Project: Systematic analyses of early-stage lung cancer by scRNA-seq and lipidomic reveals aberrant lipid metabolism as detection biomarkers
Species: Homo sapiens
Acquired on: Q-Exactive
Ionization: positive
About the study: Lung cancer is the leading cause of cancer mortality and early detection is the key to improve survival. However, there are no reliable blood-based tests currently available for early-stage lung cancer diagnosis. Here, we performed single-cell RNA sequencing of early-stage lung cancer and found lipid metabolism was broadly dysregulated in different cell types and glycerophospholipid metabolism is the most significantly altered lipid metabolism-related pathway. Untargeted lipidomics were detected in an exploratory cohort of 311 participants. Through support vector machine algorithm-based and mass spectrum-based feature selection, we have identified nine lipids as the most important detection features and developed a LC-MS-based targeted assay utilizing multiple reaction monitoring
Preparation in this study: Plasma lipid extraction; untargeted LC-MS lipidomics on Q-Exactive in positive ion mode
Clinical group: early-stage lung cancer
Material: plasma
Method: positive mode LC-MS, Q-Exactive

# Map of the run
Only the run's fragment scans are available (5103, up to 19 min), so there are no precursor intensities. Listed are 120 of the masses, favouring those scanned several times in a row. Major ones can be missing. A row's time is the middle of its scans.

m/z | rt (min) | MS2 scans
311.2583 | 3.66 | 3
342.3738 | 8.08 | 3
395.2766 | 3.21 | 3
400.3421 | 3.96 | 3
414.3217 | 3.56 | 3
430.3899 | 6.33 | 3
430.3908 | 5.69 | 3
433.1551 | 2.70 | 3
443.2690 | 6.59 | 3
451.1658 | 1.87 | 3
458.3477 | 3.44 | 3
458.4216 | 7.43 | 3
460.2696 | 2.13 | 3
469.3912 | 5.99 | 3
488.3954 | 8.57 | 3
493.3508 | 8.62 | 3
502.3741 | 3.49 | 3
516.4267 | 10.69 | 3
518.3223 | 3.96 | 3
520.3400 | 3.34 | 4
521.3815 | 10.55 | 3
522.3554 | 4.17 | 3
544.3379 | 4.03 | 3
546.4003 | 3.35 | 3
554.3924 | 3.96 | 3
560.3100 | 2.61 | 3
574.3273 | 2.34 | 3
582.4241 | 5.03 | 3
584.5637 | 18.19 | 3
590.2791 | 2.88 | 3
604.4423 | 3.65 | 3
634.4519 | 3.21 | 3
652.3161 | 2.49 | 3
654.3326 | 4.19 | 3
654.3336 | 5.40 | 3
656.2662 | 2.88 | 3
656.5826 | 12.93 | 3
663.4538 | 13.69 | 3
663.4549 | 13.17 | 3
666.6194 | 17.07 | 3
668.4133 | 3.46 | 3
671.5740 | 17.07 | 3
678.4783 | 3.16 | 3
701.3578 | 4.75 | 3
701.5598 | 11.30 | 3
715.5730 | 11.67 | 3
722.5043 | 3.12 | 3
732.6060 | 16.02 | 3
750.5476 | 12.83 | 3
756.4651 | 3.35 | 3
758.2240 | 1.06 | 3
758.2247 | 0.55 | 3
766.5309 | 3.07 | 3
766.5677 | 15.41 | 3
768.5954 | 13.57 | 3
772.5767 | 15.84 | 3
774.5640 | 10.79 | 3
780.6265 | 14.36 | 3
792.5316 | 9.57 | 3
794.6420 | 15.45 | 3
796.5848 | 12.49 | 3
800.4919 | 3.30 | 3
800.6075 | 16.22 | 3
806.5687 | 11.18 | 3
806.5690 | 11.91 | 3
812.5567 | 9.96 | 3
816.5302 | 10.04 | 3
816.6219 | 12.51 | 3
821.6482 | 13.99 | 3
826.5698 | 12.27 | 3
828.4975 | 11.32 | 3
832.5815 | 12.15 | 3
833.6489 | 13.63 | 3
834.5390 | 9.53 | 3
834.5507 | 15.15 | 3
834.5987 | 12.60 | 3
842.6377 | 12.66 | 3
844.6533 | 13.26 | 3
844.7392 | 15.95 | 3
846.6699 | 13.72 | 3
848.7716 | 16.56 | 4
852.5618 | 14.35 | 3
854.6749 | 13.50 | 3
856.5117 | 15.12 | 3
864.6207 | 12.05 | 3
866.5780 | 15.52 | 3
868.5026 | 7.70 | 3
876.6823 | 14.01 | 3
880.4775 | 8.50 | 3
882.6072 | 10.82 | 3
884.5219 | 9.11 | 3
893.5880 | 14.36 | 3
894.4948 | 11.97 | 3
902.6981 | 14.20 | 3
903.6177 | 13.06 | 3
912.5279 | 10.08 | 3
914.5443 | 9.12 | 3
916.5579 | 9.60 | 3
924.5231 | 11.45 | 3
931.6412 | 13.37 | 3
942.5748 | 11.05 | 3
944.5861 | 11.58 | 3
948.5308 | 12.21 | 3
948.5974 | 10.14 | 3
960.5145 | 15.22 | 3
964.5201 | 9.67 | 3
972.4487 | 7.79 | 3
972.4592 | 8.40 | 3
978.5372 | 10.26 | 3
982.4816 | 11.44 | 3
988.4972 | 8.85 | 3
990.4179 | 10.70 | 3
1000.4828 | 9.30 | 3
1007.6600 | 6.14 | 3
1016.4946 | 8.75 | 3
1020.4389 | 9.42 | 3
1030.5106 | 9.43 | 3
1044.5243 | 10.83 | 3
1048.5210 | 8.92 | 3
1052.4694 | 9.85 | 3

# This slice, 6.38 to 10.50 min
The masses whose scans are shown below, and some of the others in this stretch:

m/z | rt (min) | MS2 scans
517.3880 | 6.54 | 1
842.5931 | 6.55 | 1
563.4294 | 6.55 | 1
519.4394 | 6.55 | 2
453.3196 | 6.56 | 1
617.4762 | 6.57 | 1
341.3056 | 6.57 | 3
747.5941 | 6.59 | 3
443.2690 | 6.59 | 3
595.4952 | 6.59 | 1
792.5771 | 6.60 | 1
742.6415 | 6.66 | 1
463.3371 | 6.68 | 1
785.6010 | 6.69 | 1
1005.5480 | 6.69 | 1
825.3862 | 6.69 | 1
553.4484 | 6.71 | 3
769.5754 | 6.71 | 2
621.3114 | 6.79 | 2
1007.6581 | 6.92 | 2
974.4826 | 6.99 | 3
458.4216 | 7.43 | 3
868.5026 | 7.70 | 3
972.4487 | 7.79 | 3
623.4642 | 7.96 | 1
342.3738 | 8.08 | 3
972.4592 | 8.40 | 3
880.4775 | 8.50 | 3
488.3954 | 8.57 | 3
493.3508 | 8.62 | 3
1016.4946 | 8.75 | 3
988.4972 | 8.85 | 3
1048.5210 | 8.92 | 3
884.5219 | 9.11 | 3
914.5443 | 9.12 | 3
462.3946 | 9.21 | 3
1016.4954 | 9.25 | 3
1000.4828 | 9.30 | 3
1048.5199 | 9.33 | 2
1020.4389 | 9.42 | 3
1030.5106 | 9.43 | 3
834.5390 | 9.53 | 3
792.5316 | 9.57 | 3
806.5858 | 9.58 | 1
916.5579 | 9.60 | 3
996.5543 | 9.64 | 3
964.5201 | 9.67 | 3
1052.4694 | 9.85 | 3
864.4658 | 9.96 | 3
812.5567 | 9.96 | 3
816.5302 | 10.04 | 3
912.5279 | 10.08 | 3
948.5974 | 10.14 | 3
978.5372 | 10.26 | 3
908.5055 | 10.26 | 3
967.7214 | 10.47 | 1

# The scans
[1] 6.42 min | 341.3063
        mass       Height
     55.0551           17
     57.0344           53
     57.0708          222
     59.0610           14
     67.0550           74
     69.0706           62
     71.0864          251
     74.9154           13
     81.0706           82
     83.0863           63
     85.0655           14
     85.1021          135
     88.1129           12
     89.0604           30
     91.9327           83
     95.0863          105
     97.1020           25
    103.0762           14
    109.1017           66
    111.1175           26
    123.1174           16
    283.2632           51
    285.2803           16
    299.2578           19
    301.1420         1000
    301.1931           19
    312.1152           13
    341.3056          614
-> Ion formula C21H41O3+; adduct and structure open.

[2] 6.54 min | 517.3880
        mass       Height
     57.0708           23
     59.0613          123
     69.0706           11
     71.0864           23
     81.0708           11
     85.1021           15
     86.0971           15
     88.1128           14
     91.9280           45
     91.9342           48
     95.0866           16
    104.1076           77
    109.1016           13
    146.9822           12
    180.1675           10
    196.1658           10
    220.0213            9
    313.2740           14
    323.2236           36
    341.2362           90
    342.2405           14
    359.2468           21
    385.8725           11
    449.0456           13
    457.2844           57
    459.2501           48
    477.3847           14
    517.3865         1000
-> Fragments with one fitting formula: 109.1016 C8H13+, 104.1076 C5H14NO+, 95.0866 C7H11+, 88.1128 C5H14N+, 86.0971 C5H12N+, 85.1021 C6H13+, 81.0708 C6H9+, 71.0864 C5H11+, 69.0706 C5H9+, 59.0613 C2H7N2+, 57.0708 C4H9+.

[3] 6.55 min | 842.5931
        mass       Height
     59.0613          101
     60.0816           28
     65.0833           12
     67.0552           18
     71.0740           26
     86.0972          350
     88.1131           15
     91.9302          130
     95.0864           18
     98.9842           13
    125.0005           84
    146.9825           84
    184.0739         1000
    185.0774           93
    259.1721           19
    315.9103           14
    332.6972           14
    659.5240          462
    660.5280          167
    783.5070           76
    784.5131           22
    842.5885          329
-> Fragments with one fitting formula: 86.0972 C5H12N+, 59.0613 C2H7N2+.

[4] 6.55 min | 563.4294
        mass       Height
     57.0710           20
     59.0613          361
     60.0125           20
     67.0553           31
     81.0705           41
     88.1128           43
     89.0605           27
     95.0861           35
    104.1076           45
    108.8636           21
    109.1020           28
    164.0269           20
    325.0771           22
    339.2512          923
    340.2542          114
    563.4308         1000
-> Ion formula probably C32H60NaO6+.
Fragment ions: 563.4308 C32H60NaO6+ (precursor) | 339.2512 C18H36NaO4+ | 81.0705 C6H9+

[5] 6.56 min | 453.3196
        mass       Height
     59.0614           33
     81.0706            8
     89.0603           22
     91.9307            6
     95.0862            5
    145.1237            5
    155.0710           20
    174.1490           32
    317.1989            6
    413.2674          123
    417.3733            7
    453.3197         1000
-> Ion formula probably C24H46NaO6+. A better scan would help confirm this.

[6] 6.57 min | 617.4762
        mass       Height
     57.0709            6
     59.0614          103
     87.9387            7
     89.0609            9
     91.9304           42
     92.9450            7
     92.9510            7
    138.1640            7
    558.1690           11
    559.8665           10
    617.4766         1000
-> Ion formula probably C36H66NaO6+. A better scan would help confirm this.

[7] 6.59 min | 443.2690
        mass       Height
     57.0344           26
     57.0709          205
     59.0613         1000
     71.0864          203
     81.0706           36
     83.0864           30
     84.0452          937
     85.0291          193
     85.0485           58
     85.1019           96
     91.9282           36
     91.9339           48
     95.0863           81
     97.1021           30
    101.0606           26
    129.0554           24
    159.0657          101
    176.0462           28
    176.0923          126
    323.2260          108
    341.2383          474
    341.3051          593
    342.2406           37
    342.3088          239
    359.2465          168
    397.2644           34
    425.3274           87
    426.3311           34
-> Ranked ion formulas (unconfirmed): C21H39N4O4S+ 0.21. Fragments with one fitting formula: 95.0863 C7H11+, 85.1019 C6H13+, 85.0291 C4H5O2+, 84.0452 C4H6NO+, 71.0864 C5H11+, 59.0613 C2H7N2+, 57.0709 C4H9+.

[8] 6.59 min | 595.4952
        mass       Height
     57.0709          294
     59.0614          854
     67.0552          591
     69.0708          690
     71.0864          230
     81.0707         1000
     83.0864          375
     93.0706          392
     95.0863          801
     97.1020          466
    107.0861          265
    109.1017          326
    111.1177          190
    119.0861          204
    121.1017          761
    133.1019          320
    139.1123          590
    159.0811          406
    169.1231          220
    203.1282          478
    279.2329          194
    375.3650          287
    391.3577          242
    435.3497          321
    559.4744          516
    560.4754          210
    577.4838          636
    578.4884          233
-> Ion formula probably C36H67O6+.
Fragment ions: 577.4838 C36H65O5+ loss of H2O | 559.4744 C36H63O4+ loss of 2 H2O | 435.3497 C27H47O4+ | 391.3577 C26H47O2+ | 375.3650 C26H47O+ | 279.2329 C18H31O2+ | 203.1282 C10H19O4+ | 169.1231 C10H17O2+ | 159.0811 C11H11O+ | 139.1123 C9H15O+ | 133.1019 C10H13+ | 121.1017 C9H13+ | 119.0861 C9H11+ | 111.1177 C8H15+ | 109.1017 C8H13+ | 107.0861 C8H11+ | 97.1020 C7H13+ | 95.0863 C7H11+ | 93.0706 C7H9+ | 83.0864 C6H11+ | 81.0707 C6H9+ | 71.0864 C5H11+ | 69.0708 C5H9+ | 67.0552 C5H7+ | 57.0709 C4H9+

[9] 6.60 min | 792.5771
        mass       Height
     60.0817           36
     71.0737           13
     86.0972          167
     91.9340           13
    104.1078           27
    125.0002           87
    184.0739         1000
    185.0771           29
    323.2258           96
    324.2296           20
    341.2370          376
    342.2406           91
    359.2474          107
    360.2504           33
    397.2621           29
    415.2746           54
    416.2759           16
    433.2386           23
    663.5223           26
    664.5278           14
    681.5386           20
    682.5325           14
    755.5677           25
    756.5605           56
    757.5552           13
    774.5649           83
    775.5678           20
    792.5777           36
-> Likely formula C42H82NO10P ([M+H]+, ion C42H83NO10P+). Likely class: Glycerophospholipids.
Fragment ions: 792.5777 C42H83NO10P+ (precursor) | 774.5649 C42H81NO9P+ loss of H2O | 756.5605 C42H79NO8P+ loss of 2 H2O | 125.0002 C2H6O4P+ | 86.0972 C5H12N+

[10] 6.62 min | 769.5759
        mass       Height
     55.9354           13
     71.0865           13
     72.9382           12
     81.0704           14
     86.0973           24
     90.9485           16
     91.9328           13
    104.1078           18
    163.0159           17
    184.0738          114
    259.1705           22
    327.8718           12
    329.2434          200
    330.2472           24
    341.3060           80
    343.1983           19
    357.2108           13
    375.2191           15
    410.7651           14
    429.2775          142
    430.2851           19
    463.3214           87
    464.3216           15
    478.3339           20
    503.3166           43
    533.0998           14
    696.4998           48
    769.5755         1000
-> Fragments with one fitting formula: 104.1078 C5H14NO+, 86.0973 C5H12N+, 81.0704 C6H9+, 71.0865 C5H11+.

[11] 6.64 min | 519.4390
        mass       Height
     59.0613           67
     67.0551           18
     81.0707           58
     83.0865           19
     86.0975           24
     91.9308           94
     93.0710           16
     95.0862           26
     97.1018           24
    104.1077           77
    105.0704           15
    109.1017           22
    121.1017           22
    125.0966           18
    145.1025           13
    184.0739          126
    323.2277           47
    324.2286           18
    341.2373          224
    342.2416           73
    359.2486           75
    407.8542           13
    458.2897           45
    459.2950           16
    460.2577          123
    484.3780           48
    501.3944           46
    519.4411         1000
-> Fragments with one fitting formula: 145.1025 C11H13+, 121.1017 C9H13+, 109.1017 C8H13+, 105.0704 C8H9+, 104.1077 C5H14NO+, 97.1018 C7H13+, 95.0862 C7H11+, 93.0710 C7H9+, 86.0975 C5H12N+, 83.0865 C6H11+, 81.0707 C6H9+, 67.0551 C5H7+, 59.0613 C2H7N2+.

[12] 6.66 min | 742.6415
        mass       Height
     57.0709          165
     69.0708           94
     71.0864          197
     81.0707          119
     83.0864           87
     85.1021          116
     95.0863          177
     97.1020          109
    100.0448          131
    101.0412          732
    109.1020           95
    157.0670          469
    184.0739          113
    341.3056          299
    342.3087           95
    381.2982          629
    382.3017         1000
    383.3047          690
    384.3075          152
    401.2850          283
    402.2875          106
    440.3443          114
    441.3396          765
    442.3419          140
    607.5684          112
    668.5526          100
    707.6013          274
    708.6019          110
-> Fragments with one fitting formula: 109.1020 C8H13+, 97.1020 C7H13+, 95.0863 C7H11+, 85.1021 C6H13+, 83.0864 C6H11+, 81.0707 C6H9+, 71.0864 C5H11+, 69.0708 C5H9+, 57.0709 C4H9+.

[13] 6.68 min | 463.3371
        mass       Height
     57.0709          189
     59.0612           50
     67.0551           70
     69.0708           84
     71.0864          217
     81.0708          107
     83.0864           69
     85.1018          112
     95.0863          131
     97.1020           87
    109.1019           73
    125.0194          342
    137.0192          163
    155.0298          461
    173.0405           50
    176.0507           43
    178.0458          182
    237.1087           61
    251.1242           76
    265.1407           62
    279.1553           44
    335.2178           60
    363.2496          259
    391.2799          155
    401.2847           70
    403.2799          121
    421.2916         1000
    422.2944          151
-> Losses from the precursor: C3H6 to 421.2916. Fragments with one fitting formula: 109.1019 C8H13+, 97.1020 C7H13+, 95.0863 C7H11+, 85.1018 C6H13+, 83.0864 C6H11+, 81.0708 C6H9+, 71.0864 C5H11+, 69.0708 C5H9+, 67.0551 C5H7+, 59.0612 C2H7N2+, 57.0709 C4H9+.

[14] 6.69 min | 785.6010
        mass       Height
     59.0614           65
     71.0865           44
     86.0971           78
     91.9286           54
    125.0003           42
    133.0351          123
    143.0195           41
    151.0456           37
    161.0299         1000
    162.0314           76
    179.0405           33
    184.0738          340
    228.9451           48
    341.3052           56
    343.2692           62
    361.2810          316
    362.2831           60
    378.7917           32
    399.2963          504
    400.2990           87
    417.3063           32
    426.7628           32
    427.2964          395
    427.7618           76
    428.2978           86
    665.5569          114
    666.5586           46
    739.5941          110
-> Fragments with one fitting formula: 86.0971 C5H12N+, 59.0614 C2H7N2+.

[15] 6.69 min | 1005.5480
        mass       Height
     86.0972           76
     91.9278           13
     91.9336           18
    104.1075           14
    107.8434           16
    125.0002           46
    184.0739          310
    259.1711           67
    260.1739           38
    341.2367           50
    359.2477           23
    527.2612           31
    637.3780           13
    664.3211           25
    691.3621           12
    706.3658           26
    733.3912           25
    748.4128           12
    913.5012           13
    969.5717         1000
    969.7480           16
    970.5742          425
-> Losses from the precursor: HCl to 969.5717. Fragments with one fitting formula: 86.0972 C5H12N+.

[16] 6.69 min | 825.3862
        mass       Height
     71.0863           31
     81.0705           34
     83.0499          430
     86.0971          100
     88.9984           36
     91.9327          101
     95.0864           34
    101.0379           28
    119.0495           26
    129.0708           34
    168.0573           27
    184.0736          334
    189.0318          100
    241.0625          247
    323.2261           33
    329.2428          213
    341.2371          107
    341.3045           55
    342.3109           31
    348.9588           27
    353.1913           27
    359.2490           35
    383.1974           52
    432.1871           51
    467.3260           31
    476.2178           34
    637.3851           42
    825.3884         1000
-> Fragments with one fitting formula: 129.0708 C10H9+, 95.0864 C7H11+, 86.0971 C5H12N+, 81.0705 C6H9+, 71.0863 C5H11+.

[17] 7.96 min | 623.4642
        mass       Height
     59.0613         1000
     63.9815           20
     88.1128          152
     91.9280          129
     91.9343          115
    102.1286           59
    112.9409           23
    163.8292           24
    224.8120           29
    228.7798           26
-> Ranked ion formulas (unconfirmed): C35H63N2O7+ 0.09. Fragments with one fitting formula: 102.1286 C6H16N+, 88.1128 C5H14N+, 59.0613 C2H7N2+.

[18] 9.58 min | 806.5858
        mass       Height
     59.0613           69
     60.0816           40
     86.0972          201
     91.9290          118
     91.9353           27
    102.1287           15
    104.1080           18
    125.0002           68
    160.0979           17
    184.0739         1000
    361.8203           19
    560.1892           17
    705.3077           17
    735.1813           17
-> A weak lead: PC 35:1;O2, C43H84NO10P, [M+H]+.
Fragment ions: 125.0002 C2H6O4P+ | 86.0972 C5H12N+

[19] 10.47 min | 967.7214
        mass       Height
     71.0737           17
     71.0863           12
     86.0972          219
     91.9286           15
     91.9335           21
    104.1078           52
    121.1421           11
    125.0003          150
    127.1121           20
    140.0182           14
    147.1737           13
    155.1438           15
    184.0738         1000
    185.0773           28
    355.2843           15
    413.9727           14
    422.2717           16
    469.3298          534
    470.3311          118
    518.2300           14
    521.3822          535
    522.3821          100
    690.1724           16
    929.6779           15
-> Fragments with one fitting formula: 104.1078 C5H14NO+, 86.0972 C5H12N+.

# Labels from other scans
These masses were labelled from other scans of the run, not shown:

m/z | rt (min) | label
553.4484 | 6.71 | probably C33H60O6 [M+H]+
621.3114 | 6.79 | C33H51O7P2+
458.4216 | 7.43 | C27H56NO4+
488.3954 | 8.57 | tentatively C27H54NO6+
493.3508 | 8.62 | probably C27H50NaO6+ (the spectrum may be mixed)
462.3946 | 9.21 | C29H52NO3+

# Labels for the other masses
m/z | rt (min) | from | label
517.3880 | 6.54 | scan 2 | no label
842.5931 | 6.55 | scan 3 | no label
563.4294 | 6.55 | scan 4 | tentatively C32H60NaO6+
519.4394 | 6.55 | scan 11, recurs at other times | no label (perhaps background, or a peak's tail)
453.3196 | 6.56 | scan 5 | tentatively C24H46NaO6+
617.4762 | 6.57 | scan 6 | tentatively C36H66NaO6+
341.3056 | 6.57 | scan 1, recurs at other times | probably C21H41O3+ (perhaps background, or a peak's tail)
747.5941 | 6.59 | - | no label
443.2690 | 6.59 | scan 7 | no label
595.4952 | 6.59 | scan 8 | tentatively C36H67O6+
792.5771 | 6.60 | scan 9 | probably C42H82NO10P [M+H]+
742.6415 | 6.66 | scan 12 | no label
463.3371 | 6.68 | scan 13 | no label
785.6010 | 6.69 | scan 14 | no label
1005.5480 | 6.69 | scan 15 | no label
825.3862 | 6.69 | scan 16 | no label
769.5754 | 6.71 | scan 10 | no label
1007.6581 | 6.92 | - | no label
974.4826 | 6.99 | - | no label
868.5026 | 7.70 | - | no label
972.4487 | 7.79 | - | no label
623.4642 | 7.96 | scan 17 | no label
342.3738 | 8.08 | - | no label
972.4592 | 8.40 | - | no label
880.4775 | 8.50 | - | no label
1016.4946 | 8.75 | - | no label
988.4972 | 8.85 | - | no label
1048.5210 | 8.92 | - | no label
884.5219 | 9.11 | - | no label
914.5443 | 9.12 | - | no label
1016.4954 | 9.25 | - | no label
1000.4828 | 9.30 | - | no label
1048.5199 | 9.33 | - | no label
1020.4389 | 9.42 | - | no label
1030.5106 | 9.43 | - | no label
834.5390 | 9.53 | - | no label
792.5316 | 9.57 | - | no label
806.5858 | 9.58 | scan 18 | tentatively PC 35:1;O2, C43H84NO10P [M+H]+
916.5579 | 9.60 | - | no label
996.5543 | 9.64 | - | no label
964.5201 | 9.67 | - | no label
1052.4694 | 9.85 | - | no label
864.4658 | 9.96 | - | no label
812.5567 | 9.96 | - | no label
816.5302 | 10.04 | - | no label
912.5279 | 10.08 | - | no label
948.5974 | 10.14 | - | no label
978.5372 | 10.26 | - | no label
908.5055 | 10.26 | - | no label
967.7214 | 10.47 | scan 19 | no label